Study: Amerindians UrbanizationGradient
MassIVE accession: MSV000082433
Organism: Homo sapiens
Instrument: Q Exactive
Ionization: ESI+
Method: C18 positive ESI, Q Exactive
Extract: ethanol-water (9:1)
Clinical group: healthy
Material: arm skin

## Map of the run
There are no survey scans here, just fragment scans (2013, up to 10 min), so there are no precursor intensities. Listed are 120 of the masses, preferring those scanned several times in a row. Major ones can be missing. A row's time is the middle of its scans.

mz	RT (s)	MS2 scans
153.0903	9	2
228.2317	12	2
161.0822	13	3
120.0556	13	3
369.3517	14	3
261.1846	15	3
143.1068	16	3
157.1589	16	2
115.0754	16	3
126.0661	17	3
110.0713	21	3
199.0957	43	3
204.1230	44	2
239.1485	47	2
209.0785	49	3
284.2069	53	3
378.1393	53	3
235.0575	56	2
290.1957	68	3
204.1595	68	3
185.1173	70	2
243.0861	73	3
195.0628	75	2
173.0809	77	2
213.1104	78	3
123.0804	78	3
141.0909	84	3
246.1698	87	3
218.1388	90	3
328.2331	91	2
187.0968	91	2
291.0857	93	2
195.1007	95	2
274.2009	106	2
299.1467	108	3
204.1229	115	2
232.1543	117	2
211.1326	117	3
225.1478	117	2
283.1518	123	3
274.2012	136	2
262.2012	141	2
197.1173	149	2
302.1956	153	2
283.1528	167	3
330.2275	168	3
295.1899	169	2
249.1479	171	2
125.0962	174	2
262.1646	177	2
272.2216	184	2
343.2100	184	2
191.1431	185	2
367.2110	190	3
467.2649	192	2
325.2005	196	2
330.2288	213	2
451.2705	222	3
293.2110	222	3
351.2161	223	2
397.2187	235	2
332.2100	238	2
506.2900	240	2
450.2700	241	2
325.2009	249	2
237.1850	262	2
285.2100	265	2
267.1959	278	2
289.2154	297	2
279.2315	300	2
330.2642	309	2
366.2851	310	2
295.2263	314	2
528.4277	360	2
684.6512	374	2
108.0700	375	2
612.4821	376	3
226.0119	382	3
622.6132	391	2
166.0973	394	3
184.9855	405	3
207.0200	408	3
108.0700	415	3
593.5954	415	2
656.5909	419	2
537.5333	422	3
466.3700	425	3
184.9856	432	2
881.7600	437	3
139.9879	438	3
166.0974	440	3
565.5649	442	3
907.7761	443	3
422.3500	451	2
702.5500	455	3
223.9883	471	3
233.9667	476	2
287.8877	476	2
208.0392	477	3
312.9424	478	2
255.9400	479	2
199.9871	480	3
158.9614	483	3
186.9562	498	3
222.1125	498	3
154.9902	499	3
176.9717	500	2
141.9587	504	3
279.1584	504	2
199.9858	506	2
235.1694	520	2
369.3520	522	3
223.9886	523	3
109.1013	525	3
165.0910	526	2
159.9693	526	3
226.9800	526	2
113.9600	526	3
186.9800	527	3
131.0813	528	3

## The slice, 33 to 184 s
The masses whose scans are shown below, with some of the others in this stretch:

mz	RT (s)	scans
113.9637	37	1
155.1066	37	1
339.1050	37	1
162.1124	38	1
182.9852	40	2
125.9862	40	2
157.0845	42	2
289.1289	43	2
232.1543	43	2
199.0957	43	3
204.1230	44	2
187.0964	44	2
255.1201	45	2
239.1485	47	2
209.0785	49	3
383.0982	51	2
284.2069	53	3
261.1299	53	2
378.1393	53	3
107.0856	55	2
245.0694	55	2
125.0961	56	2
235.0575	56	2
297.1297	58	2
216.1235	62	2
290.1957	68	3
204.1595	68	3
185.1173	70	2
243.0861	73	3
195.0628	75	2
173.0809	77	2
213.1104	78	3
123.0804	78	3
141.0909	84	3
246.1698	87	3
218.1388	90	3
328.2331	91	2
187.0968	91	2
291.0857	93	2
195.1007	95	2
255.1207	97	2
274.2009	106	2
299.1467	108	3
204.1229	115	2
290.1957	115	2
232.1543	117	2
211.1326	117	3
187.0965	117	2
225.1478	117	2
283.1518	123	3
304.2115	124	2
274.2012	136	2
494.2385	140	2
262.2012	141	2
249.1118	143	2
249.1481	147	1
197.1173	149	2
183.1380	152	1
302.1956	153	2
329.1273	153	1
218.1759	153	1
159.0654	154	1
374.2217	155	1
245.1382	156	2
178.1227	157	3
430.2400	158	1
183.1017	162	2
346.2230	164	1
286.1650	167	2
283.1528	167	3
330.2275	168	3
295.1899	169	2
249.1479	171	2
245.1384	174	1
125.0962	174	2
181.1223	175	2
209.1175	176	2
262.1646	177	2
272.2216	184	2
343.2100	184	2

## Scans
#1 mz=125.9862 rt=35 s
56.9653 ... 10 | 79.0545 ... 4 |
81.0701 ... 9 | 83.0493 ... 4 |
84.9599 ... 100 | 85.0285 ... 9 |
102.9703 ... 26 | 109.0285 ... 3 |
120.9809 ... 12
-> Reads as calcium adduct ion (CaC3H4NO2+).

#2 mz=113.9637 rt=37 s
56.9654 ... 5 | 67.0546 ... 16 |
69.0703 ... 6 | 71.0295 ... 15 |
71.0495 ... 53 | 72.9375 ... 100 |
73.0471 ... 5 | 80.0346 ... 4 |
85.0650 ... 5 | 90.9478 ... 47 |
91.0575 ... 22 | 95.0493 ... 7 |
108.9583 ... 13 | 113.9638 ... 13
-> No annotation.

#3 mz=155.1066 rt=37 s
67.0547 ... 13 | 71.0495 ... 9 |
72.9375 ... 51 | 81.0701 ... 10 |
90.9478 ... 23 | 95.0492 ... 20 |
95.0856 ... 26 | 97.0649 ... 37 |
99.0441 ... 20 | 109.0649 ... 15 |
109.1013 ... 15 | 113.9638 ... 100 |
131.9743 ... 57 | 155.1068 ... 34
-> Likely formula C9H14O2 ([M+H]+, ion C9H15O2+). Much of the strong signal is not assigned to this ion.

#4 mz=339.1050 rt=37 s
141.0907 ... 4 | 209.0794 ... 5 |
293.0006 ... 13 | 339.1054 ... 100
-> Tentative composition C14H20NaO8+.

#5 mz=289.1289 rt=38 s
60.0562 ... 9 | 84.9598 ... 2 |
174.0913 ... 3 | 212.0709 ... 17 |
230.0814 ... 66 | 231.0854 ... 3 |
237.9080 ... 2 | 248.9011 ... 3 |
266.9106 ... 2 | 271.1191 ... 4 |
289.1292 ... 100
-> Tentative composition C14H17N4O3+.
Peak assignments: m/z 212.0709 C13H10NO2+ (loss of CH7N3O) | m/z 230.0814 C13H12NO3+ (loss of CH5N3) | m/z 271.1191 C14H15N4O2+ (loss of H2O) | m/z 289.1292 precursor

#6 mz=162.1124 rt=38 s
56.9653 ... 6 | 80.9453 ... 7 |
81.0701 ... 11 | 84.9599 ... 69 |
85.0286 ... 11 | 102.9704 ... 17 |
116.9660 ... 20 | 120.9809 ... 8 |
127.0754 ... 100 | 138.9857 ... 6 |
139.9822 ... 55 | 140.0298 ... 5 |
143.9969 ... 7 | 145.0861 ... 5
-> Likely formula C7H12O3 ([M+NH4]+, ion C7H16NO3+). Much of the strong signal is not assigned to this ion.

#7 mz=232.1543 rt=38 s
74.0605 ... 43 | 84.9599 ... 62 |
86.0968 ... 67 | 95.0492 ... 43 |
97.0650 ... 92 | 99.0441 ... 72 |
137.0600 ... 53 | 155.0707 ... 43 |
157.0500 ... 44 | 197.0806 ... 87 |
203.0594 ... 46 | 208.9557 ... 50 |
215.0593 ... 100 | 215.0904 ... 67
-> Composition C11H22NO4+; not identified further.
Peak assignments: m/z 95.0492 C6H7O+ | m/z 97.0650 C6H9O+ (loss of C5H13NO3) | m/z 99.0441 C5H7O2+ (loss of C6H15NO2) | m/z 137.0600 C8H9O2+ | m/z 155.0707 C8H11O3+

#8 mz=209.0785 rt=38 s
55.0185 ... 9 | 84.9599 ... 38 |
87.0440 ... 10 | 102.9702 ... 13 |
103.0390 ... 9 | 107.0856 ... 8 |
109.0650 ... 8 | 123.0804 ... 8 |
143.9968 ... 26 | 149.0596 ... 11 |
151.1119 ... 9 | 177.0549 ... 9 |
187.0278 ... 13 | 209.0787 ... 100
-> Composition C9H14NaO4+; not identified further. This ion alone may not settle the call.

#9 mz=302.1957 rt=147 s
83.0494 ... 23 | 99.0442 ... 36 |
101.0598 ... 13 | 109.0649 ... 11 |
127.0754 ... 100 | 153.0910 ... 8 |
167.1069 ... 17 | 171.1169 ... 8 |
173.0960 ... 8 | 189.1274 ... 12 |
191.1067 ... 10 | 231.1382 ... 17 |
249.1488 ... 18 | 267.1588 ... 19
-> Likely formula C15H24O5 ([M+NH4]+, ion C15H28NO5+).
Ranked candidates for C15H24O5 [M+NH4]+: 0.15 14-hydroxypentadecane-2,5,8,11-tetrone, CC(=O)CCC(=O)CCC(=O)CCC(=O)CCC(C)O | 0.85 none of these
Peak assignments: m/z 83.0494 C5H7O+ | m/z 99.0442 C5H7O2+ | m/z 101.0598 C5H9O2+ | m/z 109.0649 C7H9O+ (loss of C8H19NO4) | m/z 127.0754 C7H11O2+ (loss of C8H17NO3) | m/z 153.0910 C9H13O2+ (loss of C6H15NO3) | m/z 167.1069 C10H15O2+ (loss of C5H13NO3) | m/z 171.1169 C13H15+ | m/z 173.0960 C12H13O+ | m/z 189.1274 C13H17O+ | m/z 191.1067 C12H15O2+ | m/z 231.1382 C15H19O2+ | m/z 249.1488 C15H21O3+ (loss of 2 H2O + NH3) | m/z 267.1588 C15H23O4+ (loss of H2O + NH3)

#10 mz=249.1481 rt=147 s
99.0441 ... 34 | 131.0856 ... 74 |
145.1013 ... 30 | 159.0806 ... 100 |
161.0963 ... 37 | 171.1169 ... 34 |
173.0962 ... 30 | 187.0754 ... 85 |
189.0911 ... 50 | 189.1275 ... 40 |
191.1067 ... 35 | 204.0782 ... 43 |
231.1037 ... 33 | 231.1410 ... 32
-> Composition C15H21O3+; not identified further.
Peak assignments: m/z 99.0441 C5H7O2+ (loss of C10H14O) | m/z 131.0856 C10H11+ (loss of C5H10O3) | m/z 145.1013 C11H13+ (loss of C4H8O3) | m/z 159.0806 C11H11O+ (loss of C4H10O2) | m/z 161.0963 C11H13O+ (loss of C4H8O2) | m/z 171.1169 C13H15+ (loss of C2H6O3) | m/z 173.0962 C12H13O+ (loss of C3H8O2) | m/z 187.0754 C12H11O2+ | m/z 189.0911 C12H13O2+ (loss of C3H8O) | m/z 189.1275 C13H17O+ (loss of C2H4O2) | m/z 191.1067 C12H15O2+ (loss of C3H6O)

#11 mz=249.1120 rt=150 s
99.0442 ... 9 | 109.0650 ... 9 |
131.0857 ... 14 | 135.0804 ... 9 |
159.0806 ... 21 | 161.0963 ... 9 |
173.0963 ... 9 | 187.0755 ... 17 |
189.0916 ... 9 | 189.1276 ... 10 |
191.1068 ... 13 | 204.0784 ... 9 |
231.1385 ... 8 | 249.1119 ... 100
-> Composition C14H17O4+; not identified further.
Peak assignments: m/z 99.0442 C5H7O2+ (loss of C9H10O2) | m/z 109.0650 C7H9O+ (loss of C7H8O3) | m/z 131.0857 C10H11+ (loss of C4H6O4) | m/z 135.0804 C9H11O+ (loss of C5H6O3) | m/z 159.0806 C11H11O+ (loss of C3H6O3) | m/z 161.0963 C11H13O+ (loss of C3H4O3) | m/z 173.0963 C12H13O+ (loss of C2H4O3) | m/z 187.0755 C12H11O2+ (loss of C2H6O2) | m/z 189.0916 C12H13O2+ (loss of C2H4O2) | m/z 191.1068 C12H15O2+ (loss of C2H2O2) | m/z 204.0784 C12H12O3+• | m/z 249.1119 precursor

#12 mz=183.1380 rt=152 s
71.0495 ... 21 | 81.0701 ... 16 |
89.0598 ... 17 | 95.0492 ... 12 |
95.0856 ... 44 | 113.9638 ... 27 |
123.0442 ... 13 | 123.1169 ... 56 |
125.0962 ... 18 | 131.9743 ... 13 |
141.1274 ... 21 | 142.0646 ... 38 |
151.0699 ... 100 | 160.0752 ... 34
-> Likely formula C11H18O2 ([M+H]+, ion C11H19O2+). Much of the strong signal is not assigned to this ion.

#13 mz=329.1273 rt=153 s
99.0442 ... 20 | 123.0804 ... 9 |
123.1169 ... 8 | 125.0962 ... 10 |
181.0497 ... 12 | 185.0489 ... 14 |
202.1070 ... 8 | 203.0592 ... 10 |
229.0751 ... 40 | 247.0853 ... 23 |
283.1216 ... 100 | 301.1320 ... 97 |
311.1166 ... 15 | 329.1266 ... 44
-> Likely metal adduct ion. This scan alone may not settle the call.

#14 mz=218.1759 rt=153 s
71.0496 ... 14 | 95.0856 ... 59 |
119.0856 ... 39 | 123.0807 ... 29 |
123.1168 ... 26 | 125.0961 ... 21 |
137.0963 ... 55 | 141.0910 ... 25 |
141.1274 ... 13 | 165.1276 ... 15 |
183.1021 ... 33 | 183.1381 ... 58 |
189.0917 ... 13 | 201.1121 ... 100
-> Losses from the precursor: H2O + NH3 to 183.1381. By mass alone: 71.0496 C4H7O+.

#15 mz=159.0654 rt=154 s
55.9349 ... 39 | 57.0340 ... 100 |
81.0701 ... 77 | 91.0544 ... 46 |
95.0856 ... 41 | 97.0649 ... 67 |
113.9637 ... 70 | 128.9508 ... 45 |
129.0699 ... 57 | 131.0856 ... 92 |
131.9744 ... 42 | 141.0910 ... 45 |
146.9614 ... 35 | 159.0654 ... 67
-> Likely formula C7H10O4 ([M+H]+, ion C7H11O4+). Much of the strong signal is not assigned to this ion.

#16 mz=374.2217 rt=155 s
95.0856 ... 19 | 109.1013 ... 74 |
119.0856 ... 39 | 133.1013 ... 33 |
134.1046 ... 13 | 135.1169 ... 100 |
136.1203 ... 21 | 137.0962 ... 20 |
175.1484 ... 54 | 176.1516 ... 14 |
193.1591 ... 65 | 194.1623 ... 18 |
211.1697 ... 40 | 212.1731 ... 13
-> By mass alone: 135.1169 C10H15+, 119.0856 C9H11+, 109.1013 C8H13+, 95.0856 C7H11+.

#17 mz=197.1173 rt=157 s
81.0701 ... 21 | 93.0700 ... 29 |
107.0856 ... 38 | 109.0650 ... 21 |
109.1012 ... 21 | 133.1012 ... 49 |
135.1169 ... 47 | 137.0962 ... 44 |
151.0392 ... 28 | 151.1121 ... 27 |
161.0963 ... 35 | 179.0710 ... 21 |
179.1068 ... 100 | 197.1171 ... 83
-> Likely Loliolide, CC1(C)CC(O)CC2(C)OC(=O)C=C12 (C11H16O3, [M+H]+). Likely class: Benzofurans.
Ranked candidates for C11H16O3 [M+H]+: 0.81 Loliolide, CC1(C)CC(O)CC2(C)OC(=O)C=C12 | 0.19 none of these
Peak assignments: m/z 81.0701 C6H9+ (loss of C5H8O3) | m/z 93.0700 C7H9+ (loss of C4H8O3) | m/z 107.0856 C8H11+ (loss of C3H6O3) | m/z 109.0650 C7H9O+ (loss of C4H8O2) | m/z 109.1012 C8H13+ (loss of C3H4O3) | m/z 135.1169 C10H15+ (loss of CH2O3) | m/z 137.0962 C9H13O+ (loss of C2H4O2) | m/z 151.1121 C10H15O+ (loss of CH2O2) | m/z 161.0963 C11H13O+ (loss of 2 H2O) | m/z 179.1068 C11H15O2+ (loss of H2O) | m/z 197.1171 precursor

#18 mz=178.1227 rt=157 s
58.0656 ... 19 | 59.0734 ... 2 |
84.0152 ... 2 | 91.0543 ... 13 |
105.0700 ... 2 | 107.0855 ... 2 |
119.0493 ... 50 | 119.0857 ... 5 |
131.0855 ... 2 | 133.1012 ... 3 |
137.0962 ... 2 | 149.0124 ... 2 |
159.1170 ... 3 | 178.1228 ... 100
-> Composition C11H16NO+; not identified further.
Ranked candidates for C11H16NO [M]+: 0.16 (2-formylphenyl)methyl-trimethylazanium, C[N+](C)(C)Cc1ccccc1C=O | 0.09 trimethyl(phenacyl)azanium, C[N+](C)(C)CC(=O)c1ccccc1 | 0.06 (3-formylphenyl)methyl-trimethylazanium, C[N+](C)(C)Cc1cccc(C=O)c1 | 0.69 none of these
Peak assignments: m/z 58.0656 C3H8N+ (loss of C8H8O) | m/z 91.0543 C7H7+ (loss of C4H9NO) | m/z 105.0700 C8H9+ (loss of C3H7NO) | m/z 119.0493 C8H7O+ (loss of C3H9N) | m/z 119.0857 C9H11+ (loss of C2H5NO) | m/z 178.1228 precursor

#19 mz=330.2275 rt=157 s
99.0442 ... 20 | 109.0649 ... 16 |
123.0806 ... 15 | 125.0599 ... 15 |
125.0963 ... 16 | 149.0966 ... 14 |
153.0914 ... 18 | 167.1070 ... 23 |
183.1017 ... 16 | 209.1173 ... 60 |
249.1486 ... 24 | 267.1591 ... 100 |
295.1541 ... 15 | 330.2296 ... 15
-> Likely formula C17H28O5 ([M+NH4]+, ion C17H32NO5+).
Ranked candidates for C17H28O5 [M+NH4]+: 0.22 Arteether, CCOC1OC2OC3(C)CCC4C(C)CCC(C1C)C24OO3 | 0.78 none of these
Peak assignments: m/z 99.0442 C5H7O2+ | m/z 109.0649 C7H9O+ | m/z 125.0599 C7H9O2+ | m/z 149.0966 C10H13O+ | m/z 153.0914 C9H13O2+ (loss of C8H19NO3) | m/z 167.1070 C10H15O2+ (loss of C7H17NO3) | m/z 183.1017 C10H15O3+ (loss of C7H17NO2) | m/z 249.1486 C15H21O3+ | m/z 267.1591 C15H23O4+ | m/z 330.2296 precursor

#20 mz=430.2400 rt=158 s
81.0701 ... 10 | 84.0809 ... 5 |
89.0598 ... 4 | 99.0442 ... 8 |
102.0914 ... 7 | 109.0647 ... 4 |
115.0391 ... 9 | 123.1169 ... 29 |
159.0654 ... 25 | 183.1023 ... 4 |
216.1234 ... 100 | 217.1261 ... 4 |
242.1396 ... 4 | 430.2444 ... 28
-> By mass alone: 123.1169 C9H15+, 115.0391 C5H7O3+, 99.0442 C5H7O2+, 84.0809 C5H10N+, 81.0701 C6H9+.

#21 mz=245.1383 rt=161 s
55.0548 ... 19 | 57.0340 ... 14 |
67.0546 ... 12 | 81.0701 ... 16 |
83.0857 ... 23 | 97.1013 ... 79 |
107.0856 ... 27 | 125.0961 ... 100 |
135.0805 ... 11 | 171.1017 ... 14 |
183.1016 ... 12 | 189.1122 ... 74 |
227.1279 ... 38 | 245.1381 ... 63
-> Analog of Diethyl 2-methyl-3-oxosuccinate (CCOC(=O)C(=O)C(C)C(=O)OCC); mass difference +42.0470, +C3H6. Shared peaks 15, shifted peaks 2. That gives C12H20O5 ([M+H]+). The link is tentative.
Peak assignments: m/z 55.0548 C4H7+ (loss of C8H14O5) | m/z 57.0340 C3H5O+ (loss of C9H16O4) | m/z 67.0546 C5H7+ (loss of C7H14O5) | m/z 81.0701 C6H9+ (loss of C6H12O5) | m/z 83.0857 C6H11+ (loss of C6H10O5) | m/z 97.1013 C7H13+ (loss of C5H8O5) | m/z 107.0856 C8H11+ (loss of C4H10O5) | m/z 135.0805 C9H11O+ | m/z 171.1017 C9H15O3+ (loss of C3H6O2) | m/z 189.1122 C9H17O4+ (loss of C3H4O) | m/z 245.1381 precursor

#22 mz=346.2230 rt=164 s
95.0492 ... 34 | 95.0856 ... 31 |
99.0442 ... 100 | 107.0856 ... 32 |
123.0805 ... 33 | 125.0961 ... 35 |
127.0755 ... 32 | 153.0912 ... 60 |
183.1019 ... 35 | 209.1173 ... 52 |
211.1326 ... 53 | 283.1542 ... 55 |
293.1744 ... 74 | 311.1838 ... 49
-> Likely formula C17H28O6 ([M+NH4]+, ion C17H32NO6+).
Peak assignments: m/z 95.0492 C6H7O+ | m/z 95.0856 C7H11+ | m/z 99.0442 C5H7O2+ | m/z 107.0856 C8H11+ | m/z 127.0755 C7H11O2+ | m/z 153.0912 C9H13O2+ (loss of C8H19NO4) | m/z 183.1019 C10H15O3+ (loss of C7H17NO3) | m/z 211.1326 C12H19O3+ (loss of C5H13NO3) | m/z 283.1542 C15H23O5+ | m/z 293.1744 C17H25O4+ (loss of 2 H2O + NH3)

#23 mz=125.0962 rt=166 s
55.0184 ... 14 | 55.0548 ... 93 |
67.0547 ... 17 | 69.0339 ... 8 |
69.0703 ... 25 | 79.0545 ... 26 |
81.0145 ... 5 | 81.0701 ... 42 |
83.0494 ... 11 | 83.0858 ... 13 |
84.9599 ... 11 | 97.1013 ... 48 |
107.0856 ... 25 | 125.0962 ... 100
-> Composition C8H13O+; not identified further.
Peak assignments: m/z 55.0184 C3H3O+ (loss of C5H10) | m/z 55.0548 C4H7+ (loss of C4H6O) | m/z 67.0547 C5H7+ (loss of C3H6O) | m/z 69.0339 C4H5O+ (loss of C4H8) | m/z 69.0703 C5H9+ (loss of C3H4O) | m/z 79.0545 C6H7+ (loss of C2H6O) | m/z 81.0701 C6H9+ (loss of C2H4O) | m/z 83.0494 C5H7O+ (loss of C3H6) | m/z 83.0858 C6H11+ (loss of C2H2O) | m/z 97.1013 C7H13+ (loss of CO) | m/z 107.0856 C8H11+ (loss of H2O)

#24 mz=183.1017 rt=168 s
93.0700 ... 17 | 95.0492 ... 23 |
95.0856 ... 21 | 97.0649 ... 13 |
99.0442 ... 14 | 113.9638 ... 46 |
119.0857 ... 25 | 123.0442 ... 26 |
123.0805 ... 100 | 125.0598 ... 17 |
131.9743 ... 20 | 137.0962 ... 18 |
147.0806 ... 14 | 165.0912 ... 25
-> Composition C10H15O3+; not identified further. Possibly formed in the source.
Peak assignments: m/z 93.0700 C7H9+ (loss of C3H6O3) | m/z 95.0492 C6H7O+ (loss of C4H8O2) | m/z 95.0856 C7H11+ (loss of C3H4O3) | m/z 97.0649 C6H9O+ (loss of C4H6O2) | m/z 99.0442 C5H7O2+ (loss of C5H8O) | m/z 119.0857 C9H11+ (loss of CH2O2 + H2O) | m/z 123.0442 C7H7O2+ (loss of C3H8O) | m/z 125.0598 C7H9O2+ (loss of C3H6O) | m/z 137.0962 C9H13O+ (loss of CH2O2) | m/z 147.0806 C10H11O+ (loss of 2 H2O) | m/z 165.0912 C10H13O2+ (loss of H2O)

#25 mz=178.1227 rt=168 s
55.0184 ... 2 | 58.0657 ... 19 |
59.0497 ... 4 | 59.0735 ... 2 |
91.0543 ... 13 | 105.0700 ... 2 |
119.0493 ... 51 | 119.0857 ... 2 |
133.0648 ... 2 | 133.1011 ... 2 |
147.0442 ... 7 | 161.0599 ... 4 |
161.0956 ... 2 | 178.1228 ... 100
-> Composition C11H16NO+; not identified further.
Ranked candidates for C11H16NO [M]+: 0.16 (2-formylphenyl)methyl-trimethylazanium, C[N+](C)(C)Cc1ccccc1C=O | 0.09 trimethyl(phenacyl)azanium, C[N+](C)(C)CC(=O)c1ccccc1 | 0.06 (3-formylphenyl)methyl-trimethylazanium, C[N+](C)(C)Cc1cccc(C=O)c1 | 0.69 none of these
Peak assignments: m/z 58.0657 C3H8N+ (loss of C8H8O) | m/z 59.0497 C3H7O+ (loss of C8H9N) | m/z 91.0543 C7H7+ (loss of C4H9NO) | m/z 105.0700 C8H9+ (loss of C3H7NO) | m/z 119.0493 C8H7O+ (loss of C3H9N) | m/z 119.0857 C9H11+ (loss of C2H5NO) | m/z 178.1228 precursor

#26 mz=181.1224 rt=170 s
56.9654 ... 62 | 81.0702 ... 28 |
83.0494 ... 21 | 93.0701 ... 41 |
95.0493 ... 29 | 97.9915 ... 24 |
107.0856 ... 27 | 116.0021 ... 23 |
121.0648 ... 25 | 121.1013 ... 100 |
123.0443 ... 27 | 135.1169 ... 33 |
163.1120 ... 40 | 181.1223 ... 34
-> Composition C11H17O2+; not identified further.
Peak assignments: m/z 81.0702 C6H9+ (loss of C5H8O2) | m/z 83.0494 C5H7O+ (loss of C6H10O) | m/z 93.0701 C7H9+ (loss of C4H8O2) | m/z 95.0493 C6H7O+ (loss of C5H10O) | m/z 107.0856 C8H11+ (loss of C3H6O2) | m/z 121.0648 C8H9O+ (loss of C3H8O) | m/z 123.0443 C7H7O2+ (loss of C4H10) | m/z 135.1169 C10H15+ (loss of CH2O2) | m/z 163.1120 C11H15O+ (loss of H2O) | m/z 181.1223 precursor

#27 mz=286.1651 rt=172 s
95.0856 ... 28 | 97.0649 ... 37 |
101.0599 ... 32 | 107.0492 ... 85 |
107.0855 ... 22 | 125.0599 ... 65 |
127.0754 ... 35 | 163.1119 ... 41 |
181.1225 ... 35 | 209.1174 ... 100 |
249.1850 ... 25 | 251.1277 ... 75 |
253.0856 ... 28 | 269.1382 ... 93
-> Likely formula C14H20O5 ([M+NH4]+, ion C14H24NO5+).
Peak assignments: m/z 95.0856 C7H11+ (loss of C7H13NO5) | m/z 97.0649 C6H9O+ (loss of C8H15NO4) | m/z 101.0599 C5H9O2+ (loss of C9H15NO3) | m/z 107.0492 C7H7O+ (loss of C7H17NO4) | m/z 107.0855 C8H11+ (loss of C6H13NO5) | m/z 125.0599 C7H9O2+ (loss of C7H15NO3) | m/z 127.0754 C7H11O2+ (loss of C7H13NO3) | m/z 163.1119 C11H15O+ (loss of C3H9NO4) | m/z 181.1225 C11H17O2+ (loss of C3H7NO3) | m/z 209.1174 C12H17O3+ (loss of C2H7NO2) | m/z 251.1277 C14H19O4+ (loss of H2O + NH3) | m/z 269.1382 C14H21O5+ (loss of NH3)

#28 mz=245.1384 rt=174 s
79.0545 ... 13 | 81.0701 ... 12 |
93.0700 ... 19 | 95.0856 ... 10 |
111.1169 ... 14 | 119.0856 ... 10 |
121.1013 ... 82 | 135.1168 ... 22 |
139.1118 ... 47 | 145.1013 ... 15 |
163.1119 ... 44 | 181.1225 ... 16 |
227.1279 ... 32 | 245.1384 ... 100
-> Composition C12H21O5+; not identified further.
Peak assignments: m/z 79.0545 C6H7+ (loss of C6H14O5) | m/z 81.0701 C6H9+ (loss of C6H12O5) | m/z 93.0700 C7H9+ (loss of C5H12O5) | m/z 95.0856 C7H11+ (loss of C5H10O5) | m/z 111.1169 C8H15+ (loss of C4H6O5) | m/z 119.0856 C9H11+ | m/z 135.1168 C10H15+ (loss of C2H6O5) | m/z 139.1118 C9H15O+ (loss of C3H6O4) | m/z 145.1013 C11H13+ | m/z 163.1119 C11H15O+ | m/z 181.1225 C11H17O2+ (loss of CH2O2 + H2O) | m/z 227.1279 C12H19O4+ (loss of H2O) | m/z 245.1384 precursor

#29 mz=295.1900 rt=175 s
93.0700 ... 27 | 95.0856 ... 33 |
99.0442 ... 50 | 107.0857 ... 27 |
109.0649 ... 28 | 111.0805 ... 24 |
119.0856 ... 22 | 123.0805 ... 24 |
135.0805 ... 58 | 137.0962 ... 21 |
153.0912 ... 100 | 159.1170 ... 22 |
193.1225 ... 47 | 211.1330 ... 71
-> This mass peaks at the same time as that of scan 19, and together they fit one molecule, C17H28O5, as [M+NH4]+ there and [M+H-H2O]+ here. So this ion is probably C17H27O4+.
Peak assignments: m/z 93.0700 C7H9+ | m/z 95.0856 C7H11+ | m/z 99.0442 C5H7O2+ (loss of C12H20O2) | m/z 107.0857 C8H11+ (loss of C9H16O4) | m/z 109.0649 C7H9O+ (loss of C10H18O3) | m/z 111.0805 C7H11O+ (loss of C10H16O3) | m/z 119.0856 C9H11+ (loss of C8H16O4) | m/z 135.0805 C9H11O+ (loss of C8H16O3) | m/z 137.0962 C9H13O+ (loss of C8H14O3) | m/z 153.0912 C9H13O2+ (loss of C8H14O2) | m/z 159.1170 C12H15+ (loss of C5H12O4) | m/z 193.1225 C12H17O2+ (loss of C5H10O2) | m/z 211.1330 C12H19O3+ (loss of C5H8O)

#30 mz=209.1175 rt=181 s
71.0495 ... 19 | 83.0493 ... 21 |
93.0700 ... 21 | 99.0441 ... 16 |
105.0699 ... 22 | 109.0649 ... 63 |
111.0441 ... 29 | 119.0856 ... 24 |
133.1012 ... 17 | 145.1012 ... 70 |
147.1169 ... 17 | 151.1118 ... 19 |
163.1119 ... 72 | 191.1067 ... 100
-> Composition C12H17O3+; not identified further. Possibly formed in the source.
Peak assignments: m/z 71.0495 C4H7O+ (loss of C8H10O2) | m/z 83.0493 C5H7O+ (loss of C7H10O2) | m/z 93.0700 C7H9+ (loss of C5H8O3) | m/z 99.0441 C5H7O2+ (loss of C7H10O) | m/z 105.0699 C8H9+ (loss of C4H8O3) | m/z 109.0649 C7H9O+ (loss of C5H8O2) | m/z 111.0441 C6H7O2+ (loss of C6H10O) | m/z 119.0856 C9H11+ (loss of C3H6O3) | m/z 145.1012 C11H13+ (loss of CH2O2 + H2O) | m/z 147.1169 C11H15+ (loss of CH2O3) | m/z 151.1118 C10H15O+ (loss of C2H2O2) | m/z 163.1119 C11H15O+ (loss of CH2O2) | m/z 191.1067 C12H15O2+ (loss of H2O)

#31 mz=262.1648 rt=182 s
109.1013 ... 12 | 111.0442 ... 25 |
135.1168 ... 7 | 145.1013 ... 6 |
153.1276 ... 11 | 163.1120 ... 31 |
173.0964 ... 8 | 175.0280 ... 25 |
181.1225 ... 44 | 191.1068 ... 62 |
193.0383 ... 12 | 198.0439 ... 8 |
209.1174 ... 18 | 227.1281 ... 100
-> Likely formula C12H20O5 ([M+NH4]+, ion C12H24NO5+).
Peak assignments: m/z 109.1013 C8H13+ (loss of C4H11NO5) | m/z 111.0442 C6H7O2+ | m/z 135.1168 C10H15+ | m/z 145.1013 C11H13+ | m/z 153.1276 C10H17O+ (loss of C2H7NO4) | m/z 163.1120 C11H15O+ | m/z 173.0964 C12H13O+ | m/z 181.1225 C11H17O2+ | m/z 191.1068 C12H15O2+ | m/z 209.1174 C12H17O3+ (loss of 2 H2O + NH3) | m/z 227.1281 C12H19O4+ (loss of H2O + NH3)

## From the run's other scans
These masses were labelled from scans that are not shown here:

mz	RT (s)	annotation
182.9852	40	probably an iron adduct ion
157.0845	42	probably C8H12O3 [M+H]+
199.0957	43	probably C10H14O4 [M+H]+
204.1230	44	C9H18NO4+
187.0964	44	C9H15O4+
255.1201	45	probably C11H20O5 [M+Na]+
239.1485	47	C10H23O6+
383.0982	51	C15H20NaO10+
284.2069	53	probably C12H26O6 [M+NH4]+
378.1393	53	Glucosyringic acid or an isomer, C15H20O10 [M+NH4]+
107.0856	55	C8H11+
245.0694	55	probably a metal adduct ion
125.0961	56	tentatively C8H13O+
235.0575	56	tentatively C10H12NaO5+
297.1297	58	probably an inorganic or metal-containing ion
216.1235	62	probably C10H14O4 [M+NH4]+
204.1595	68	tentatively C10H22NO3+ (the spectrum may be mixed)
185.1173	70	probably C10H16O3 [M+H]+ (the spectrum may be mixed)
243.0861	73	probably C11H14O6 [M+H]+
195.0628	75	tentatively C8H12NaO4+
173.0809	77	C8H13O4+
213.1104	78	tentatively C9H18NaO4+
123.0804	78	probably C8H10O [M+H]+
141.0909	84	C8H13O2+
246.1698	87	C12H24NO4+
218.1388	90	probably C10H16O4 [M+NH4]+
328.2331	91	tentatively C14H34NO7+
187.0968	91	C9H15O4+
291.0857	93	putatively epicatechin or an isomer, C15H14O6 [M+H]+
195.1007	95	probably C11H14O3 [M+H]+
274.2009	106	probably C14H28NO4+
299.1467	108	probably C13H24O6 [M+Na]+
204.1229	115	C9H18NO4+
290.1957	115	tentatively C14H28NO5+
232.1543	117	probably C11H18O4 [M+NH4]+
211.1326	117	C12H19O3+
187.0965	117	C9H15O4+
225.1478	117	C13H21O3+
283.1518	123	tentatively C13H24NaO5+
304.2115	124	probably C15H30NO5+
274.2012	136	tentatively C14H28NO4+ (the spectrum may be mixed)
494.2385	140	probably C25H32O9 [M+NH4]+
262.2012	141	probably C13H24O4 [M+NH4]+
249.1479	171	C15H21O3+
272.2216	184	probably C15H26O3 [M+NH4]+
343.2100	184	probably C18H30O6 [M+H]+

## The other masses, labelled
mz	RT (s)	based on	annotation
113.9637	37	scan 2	not assigned
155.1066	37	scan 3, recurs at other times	probably C9H14O2 [M+H]+ (the spectrum may be mixed) (perhaps background, or a peak's tail)
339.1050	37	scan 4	tentatively C14H20NaO8+
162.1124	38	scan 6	probably C7H12O3 [M+NH4]+ (the spectrum may be mixed)
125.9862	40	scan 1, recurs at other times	probably a calcium adduct ion (perhaps background, or a peak's tail)
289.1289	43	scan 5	tentatively C14H17N4O3+
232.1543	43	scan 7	C11H22NO4+
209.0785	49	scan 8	probably C9H14NaO4+
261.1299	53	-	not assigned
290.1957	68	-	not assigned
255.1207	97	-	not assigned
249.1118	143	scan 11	C14H17O4+
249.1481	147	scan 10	C15H21O3+
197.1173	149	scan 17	likely Loliolide, C11H16O3 [M+H]+
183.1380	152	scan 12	probably C11H18O2 [M+H]+ (the spectrum may be mixed)
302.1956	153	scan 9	probably C15H24O5 [M+NH4]+
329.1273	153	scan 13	probably a metal adduct ion
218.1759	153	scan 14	not assigned
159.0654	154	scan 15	probably C7H10O4 [M+H]+ (the spectrum may be mixed)
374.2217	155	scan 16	not assigned
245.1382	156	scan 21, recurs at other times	probably C12H20O5 [M+H]+ (perhaps background, or a peak's tail)
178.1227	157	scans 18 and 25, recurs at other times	C11H16NO+ (perhaps background, or a peak's tail)
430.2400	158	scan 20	not assigned
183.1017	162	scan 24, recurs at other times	C10H15O3+ (perhaps background, or a peak's tail)
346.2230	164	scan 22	probably C17H28O6 [M+NH4]+
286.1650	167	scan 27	probably C14H20O5 [M+NH4]+
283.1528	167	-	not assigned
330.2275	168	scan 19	probably C17H28O5 [M+NH4]+
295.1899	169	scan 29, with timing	probably [M+H-H2O]+ of the molecule that gives 330.2275 (C17H28O5)
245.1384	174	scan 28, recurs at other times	C12H21O5+ (perhaps background, or a peak's tail)
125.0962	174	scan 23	C8H13O+
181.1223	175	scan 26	C11H17O2+
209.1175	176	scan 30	C12H17O3+
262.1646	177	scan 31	probably C12H20O5 [M+NH4]+

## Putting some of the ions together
- At 168 s, 2 masses probably come from one molecule, C17H28O5: 330.2275 [M+NH4]+ and 295.1899 [M+H-H2O]+.